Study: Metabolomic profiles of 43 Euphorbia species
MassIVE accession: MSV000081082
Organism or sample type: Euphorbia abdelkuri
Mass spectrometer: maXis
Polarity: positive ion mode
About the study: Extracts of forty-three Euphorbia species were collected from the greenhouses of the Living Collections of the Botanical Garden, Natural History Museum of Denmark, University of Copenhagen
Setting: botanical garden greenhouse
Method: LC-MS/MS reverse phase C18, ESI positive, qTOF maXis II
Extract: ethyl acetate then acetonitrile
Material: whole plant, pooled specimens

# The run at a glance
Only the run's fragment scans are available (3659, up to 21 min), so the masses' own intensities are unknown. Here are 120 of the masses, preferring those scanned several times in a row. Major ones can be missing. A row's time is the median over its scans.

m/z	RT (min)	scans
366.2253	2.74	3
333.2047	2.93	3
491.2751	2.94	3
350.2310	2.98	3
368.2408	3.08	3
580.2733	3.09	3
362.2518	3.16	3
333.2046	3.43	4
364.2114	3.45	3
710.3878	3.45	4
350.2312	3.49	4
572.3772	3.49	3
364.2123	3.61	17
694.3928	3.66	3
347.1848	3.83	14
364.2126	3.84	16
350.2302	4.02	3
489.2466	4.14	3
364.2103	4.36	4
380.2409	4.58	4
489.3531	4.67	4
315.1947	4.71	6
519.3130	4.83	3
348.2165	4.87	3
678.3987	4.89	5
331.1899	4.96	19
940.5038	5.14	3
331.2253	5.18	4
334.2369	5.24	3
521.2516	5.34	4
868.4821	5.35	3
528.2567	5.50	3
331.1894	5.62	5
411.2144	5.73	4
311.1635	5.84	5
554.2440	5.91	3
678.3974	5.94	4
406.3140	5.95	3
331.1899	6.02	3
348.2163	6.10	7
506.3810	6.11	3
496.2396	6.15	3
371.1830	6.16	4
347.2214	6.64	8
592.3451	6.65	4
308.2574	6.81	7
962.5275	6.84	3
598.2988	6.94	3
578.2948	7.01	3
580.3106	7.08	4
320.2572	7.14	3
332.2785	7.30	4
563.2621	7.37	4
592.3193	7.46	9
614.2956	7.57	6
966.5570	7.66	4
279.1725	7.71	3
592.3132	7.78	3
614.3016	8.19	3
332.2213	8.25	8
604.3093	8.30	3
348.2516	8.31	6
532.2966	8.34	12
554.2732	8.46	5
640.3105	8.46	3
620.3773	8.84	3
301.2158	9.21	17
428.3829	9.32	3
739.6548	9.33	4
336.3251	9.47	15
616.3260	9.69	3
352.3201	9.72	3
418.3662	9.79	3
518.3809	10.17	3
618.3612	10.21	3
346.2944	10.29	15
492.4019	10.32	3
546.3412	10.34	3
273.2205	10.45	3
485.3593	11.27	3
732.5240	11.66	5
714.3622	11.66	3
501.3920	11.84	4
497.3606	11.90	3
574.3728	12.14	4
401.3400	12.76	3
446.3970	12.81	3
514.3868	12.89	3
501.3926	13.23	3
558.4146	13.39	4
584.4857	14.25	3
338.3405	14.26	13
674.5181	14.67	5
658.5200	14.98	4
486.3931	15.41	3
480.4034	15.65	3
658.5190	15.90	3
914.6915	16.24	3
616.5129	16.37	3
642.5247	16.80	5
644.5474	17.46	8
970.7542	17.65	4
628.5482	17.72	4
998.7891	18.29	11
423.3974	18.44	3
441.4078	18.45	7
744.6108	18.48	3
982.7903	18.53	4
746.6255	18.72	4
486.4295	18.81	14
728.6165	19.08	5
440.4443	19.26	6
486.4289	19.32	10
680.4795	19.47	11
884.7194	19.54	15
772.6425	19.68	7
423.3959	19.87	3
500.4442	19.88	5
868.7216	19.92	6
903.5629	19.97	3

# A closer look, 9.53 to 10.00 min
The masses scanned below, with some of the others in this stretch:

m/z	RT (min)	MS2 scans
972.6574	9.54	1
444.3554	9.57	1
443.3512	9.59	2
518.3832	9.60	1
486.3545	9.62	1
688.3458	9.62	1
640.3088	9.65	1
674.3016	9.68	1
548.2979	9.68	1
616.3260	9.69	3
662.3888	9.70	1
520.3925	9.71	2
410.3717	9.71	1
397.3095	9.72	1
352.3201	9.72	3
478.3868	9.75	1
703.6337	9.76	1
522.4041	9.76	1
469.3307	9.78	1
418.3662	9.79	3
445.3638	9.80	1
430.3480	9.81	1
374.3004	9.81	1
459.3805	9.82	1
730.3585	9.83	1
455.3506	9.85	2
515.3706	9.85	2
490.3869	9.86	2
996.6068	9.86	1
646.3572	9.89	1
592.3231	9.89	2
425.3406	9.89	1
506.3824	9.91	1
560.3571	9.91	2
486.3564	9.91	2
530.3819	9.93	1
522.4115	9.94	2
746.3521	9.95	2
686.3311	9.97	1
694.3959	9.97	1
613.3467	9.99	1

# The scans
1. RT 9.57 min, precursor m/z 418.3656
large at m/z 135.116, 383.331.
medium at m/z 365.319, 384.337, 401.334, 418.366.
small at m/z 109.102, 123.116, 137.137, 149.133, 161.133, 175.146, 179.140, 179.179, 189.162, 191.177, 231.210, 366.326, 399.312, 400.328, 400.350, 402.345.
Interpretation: Tentative composition C27H48NO2+. The call may need more than this one scan.

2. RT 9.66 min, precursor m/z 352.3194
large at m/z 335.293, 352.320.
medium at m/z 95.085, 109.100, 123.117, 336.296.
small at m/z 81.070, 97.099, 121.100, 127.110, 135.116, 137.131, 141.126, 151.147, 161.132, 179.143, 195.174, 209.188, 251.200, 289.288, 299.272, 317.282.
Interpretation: Composition C22H42NO2+; not identified further. (p = 0.99).
Peak assignments: 81.070 C6H9+; 95.085 C7H11+; 109.100 C8H13+; 123.117 C9H15+; 137.131 C10H17+; 141.126 C9H17O+; 151.147 C11H19+; 195.174 C13H23O+; 317.282 C22H37O+; 335.293 C22H39O2+; 352.320 precursor

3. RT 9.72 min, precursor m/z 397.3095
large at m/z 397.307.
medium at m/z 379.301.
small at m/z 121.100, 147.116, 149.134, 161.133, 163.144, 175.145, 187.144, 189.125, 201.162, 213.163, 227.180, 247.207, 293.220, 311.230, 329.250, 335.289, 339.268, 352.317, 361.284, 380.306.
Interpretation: Tentative composition C27H41O2+. Possibly formed in the source.

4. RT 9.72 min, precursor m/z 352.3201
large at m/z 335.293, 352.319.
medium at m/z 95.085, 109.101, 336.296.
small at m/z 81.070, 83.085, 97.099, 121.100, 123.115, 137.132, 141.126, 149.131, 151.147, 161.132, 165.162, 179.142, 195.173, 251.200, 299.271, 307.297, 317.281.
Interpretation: Composition C22H42NO2+; not identified further. (p = 0.99).
Peak assignments: 81.070 C6H9+; 95.085 C7H11+; 109.101 C8H13+; 123.115 C9H15+; 137.132 C10H17+; 141.126 C9H17O+; 161.132 C12H17+; 195.173 C13H23O+; 317.281 C22H37O+; 335.293 C22H39O2+; 352.319 precursor

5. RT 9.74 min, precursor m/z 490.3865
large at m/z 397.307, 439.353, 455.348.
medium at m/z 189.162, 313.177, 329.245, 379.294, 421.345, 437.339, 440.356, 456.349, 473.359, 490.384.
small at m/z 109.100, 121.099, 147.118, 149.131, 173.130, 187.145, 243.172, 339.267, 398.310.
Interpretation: Likely formula C30H48O4 ([M+NH4]+, ion C30H52NO4+). (p = 0.93).
Peak assignments: 109.100 C8H13+; 189.162 C14H21+; 243.172 C17H23O+; 329.245 C22H33O2+; 397.307 C27H41O2+; 437.339 C30H45O2+; 455.348 C30H47O3+; 473.359 C30H49O4+; 490.384 precursor

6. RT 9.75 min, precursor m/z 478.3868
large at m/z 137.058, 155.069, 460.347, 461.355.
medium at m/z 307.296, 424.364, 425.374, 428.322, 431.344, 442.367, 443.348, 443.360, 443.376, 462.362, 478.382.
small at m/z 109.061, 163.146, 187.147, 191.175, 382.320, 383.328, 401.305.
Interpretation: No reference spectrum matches. Formula: undetermined. Losses from the precursor: H2O + NH3 to 443.348, 2 H2O to 442.367. Low-mass fragments fit 163.146 C12H19+, 155.069 C8H11O3+.

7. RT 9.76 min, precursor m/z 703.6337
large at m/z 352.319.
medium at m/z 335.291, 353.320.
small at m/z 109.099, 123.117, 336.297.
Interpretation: The ion at 352.319 would be the monomer if this is a proton-bound dimer. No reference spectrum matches. Tentative formulas, best first: C44H83N2O4+ 0.10.

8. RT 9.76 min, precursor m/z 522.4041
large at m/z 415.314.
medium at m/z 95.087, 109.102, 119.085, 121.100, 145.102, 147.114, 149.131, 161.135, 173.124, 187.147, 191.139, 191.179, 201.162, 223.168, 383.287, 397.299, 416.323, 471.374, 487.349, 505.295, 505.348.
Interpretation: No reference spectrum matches. Formula: undetermined. Low-mass fragments fit 119.085 C9H11+.

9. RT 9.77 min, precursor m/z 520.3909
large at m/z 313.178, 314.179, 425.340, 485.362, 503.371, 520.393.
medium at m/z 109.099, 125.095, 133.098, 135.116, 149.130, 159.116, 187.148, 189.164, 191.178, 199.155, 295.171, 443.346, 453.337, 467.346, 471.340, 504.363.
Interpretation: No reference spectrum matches. Formula: undetermined. Low-mass fragments fit 159.116 C12H15+, 135.116 C10H15+.

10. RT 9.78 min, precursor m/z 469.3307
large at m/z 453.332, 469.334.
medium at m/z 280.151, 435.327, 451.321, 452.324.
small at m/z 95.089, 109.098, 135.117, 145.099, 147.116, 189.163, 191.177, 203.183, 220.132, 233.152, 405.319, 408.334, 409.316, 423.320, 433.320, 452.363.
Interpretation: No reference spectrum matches. Formula: undetermined. Losses from the precursor: H2O to 451.321. Low-mass fragments fit 147.116 C11H15+.

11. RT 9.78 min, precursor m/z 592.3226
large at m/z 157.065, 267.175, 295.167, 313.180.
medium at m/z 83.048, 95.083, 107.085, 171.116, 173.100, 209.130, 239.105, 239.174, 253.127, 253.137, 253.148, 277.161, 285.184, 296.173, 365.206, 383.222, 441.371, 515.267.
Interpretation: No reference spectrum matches. Formula: undetermined. Low-mass fragments fit 171.116 C13H15+, 107.085 C8H11+.

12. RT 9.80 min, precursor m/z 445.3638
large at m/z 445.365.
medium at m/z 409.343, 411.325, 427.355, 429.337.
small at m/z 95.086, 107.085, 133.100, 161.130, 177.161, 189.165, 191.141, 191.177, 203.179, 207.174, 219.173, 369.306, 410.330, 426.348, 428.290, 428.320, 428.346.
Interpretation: Tentative composition C29H49O3+. This scan alone may not settle the call.

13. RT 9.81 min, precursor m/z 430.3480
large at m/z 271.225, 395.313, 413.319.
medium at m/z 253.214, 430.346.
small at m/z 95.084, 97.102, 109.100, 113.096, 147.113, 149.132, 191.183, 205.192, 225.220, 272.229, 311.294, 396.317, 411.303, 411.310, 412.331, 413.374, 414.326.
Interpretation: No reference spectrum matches. Formula: undetermined. Low-mass fragments fit 109.100 C8H13+, 95.084 C7H11+.

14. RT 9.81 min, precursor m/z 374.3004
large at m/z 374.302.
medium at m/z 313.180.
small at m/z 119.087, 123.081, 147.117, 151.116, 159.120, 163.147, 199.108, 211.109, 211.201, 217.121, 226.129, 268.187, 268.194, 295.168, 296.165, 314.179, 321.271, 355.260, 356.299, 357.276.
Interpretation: Composition C22H41NNaO2+; not identified further. This ion alone may not settle the call.

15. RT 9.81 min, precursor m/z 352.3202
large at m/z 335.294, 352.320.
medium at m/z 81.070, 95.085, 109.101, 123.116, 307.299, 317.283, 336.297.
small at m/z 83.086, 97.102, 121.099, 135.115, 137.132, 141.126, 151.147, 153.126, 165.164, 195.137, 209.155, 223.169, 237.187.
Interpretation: Composition C22H42NO2+; not identified further. (p = 0.99).
Peak assignments: 81.070 C6H9+; 83.086 C6H11+; 95.085 C7H11+; 97.102 C7H13+; 109.101 C8H13+; 123.116 C9H15+; 137.132 C10H17+; 141.126 C9H17O+; 151.147 C11H19+; 153.126 C10H17O+; 223.169 C14H23O2+; 307.299 C21H39O+; 317.283 C22H37O+; 335.294 C22H39O2+; 352.320 precursor

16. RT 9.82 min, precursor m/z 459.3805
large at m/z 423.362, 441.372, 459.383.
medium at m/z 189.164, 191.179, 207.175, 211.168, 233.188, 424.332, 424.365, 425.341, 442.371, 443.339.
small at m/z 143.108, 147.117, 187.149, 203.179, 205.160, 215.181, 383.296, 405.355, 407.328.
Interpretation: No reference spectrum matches. Formula: undetermined.

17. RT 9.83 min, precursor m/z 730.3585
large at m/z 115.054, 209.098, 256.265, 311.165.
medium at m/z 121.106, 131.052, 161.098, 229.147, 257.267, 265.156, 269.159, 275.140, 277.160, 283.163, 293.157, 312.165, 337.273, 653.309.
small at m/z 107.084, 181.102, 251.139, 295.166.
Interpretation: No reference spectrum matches. Formula: undetermined.

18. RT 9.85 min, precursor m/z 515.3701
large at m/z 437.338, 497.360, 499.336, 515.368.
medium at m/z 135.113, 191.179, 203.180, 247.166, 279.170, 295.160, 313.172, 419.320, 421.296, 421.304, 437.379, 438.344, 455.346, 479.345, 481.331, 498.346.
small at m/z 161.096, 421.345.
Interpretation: Composition C32H51O5+; not identified further.

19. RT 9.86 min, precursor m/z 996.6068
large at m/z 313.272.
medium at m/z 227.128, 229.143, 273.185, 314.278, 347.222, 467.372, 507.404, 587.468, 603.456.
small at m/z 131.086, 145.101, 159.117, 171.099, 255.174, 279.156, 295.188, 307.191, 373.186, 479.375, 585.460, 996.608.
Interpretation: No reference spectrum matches. Formula: undetermined. Low-mass fragments fit 145.101 C11H13+.

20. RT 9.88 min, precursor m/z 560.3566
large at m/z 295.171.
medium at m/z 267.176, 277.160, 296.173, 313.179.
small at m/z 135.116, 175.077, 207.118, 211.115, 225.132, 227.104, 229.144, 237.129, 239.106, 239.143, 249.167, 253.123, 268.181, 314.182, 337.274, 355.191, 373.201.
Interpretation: Tentative composition C32H50NO7+. The call may need more than this one scan.

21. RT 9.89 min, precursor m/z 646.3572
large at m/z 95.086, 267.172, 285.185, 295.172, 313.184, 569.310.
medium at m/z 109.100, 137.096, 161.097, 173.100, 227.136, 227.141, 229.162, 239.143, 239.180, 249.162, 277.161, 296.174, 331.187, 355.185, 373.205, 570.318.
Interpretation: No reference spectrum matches. Formula: undetermined. Low-mass fragments fit 137.096 C9H13O+, 109.100 C8H13+.

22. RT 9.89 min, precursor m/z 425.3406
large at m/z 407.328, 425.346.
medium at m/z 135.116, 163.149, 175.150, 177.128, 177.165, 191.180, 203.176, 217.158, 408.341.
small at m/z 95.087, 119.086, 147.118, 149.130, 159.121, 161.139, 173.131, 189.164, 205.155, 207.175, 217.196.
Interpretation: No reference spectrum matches. Tentative formulas, best first: C29H45O2+ 0.59. Under C29H45O2+: fragments: 407.328 C29H43O+, 217.158 C15H21O+, 173.131 C13H17+, 135.116 C10H15+.

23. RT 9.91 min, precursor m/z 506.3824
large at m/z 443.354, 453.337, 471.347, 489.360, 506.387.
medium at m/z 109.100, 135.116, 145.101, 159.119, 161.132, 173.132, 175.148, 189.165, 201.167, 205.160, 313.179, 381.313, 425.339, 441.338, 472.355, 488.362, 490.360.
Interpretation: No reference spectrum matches. Formula: undetermined. Low-mass fragments fit 161.132 C12H17+, 135.116 C10H15+, 109.100 C8H13+.

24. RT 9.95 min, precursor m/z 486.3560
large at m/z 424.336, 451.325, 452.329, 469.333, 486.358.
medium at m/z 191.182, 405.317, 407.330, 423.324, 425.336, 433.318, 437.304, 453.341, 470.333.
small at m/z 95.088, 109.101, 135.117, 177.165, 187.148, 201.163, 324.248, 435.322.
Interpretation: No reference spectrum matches. Formula: undetermined. Low-mass fragments fit 109.101 C8H13+.

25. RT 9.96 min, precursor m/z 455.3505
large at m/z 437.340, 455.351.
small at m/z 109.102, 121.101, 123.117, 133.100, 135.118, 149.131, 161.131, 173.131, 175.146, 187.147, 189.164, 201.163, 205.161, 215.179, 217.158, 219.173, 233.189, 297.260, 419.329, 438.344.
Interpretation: Likely formula C30H46O3 ([M+H]+, ion C30H47O3+). (p = 0.79).
Peak assignments: 133.100 C10H13+; 161.131 C12H17+; 173.131 C13H17+; 187.147 C14H19+; 219.173 C15H23O+; 233.189 C16H25O+; 419.329 C30H43O+; 437.340 C30H45O2+; 455.351 precursor

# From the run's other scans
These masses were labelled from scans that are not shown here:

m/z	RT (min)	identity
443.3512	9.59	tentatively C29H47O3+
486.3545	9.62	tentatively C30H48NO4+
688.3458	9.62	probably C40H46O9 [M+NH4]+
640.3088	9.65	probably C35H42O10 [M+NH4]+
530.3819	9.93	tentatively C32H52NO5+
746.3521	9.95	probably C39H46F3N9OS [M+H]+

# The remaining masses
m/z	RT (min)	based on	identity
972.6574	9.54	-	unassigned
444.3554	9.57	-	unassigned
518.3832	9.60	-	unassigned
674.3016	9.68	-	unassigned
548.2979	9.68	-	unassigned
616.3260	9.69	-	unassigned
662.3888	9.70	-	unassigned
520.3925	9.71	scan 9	unassigned
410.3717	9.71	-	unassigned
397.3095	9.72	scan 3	tentatively C27H41O2+
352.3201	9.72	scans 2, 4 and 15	C22H42NO2+
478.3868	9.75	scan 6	unassigned
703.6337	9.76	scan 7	unassigned
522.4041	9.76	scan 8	unassigned
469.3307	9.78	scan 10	unassigned
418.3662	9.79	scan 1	tentatively C27H48NO2+
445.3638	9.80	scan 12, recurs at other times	tentatively C29H49O3+ (perhaps background, or a peak's tail)
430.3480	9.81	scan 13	unassigned
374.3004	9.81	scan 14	probably C22H41NNaO2+
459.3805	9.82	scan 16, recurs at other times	unassigned (perhaps background, or a peak's tail)
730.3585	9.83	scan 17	unassigned
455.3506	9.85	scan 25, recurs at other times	probably C30H46O3 [M+H]+ (perhaps background, or a peak's tail)
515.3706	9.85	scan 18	probably C32H51O5+
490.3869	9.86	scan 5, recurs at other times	probably C30H48O4 [M+NH4]+ (perhaps background, or a peak's tail)
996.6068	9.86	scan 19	unassigned
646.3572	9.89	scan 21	unassigned
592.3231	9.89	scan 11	unassigned
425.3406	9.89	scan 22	unassigned
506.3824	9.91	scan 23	unassigned
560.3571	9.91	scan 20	tentatively C32H50NO7+
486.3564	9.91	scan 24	unassigned
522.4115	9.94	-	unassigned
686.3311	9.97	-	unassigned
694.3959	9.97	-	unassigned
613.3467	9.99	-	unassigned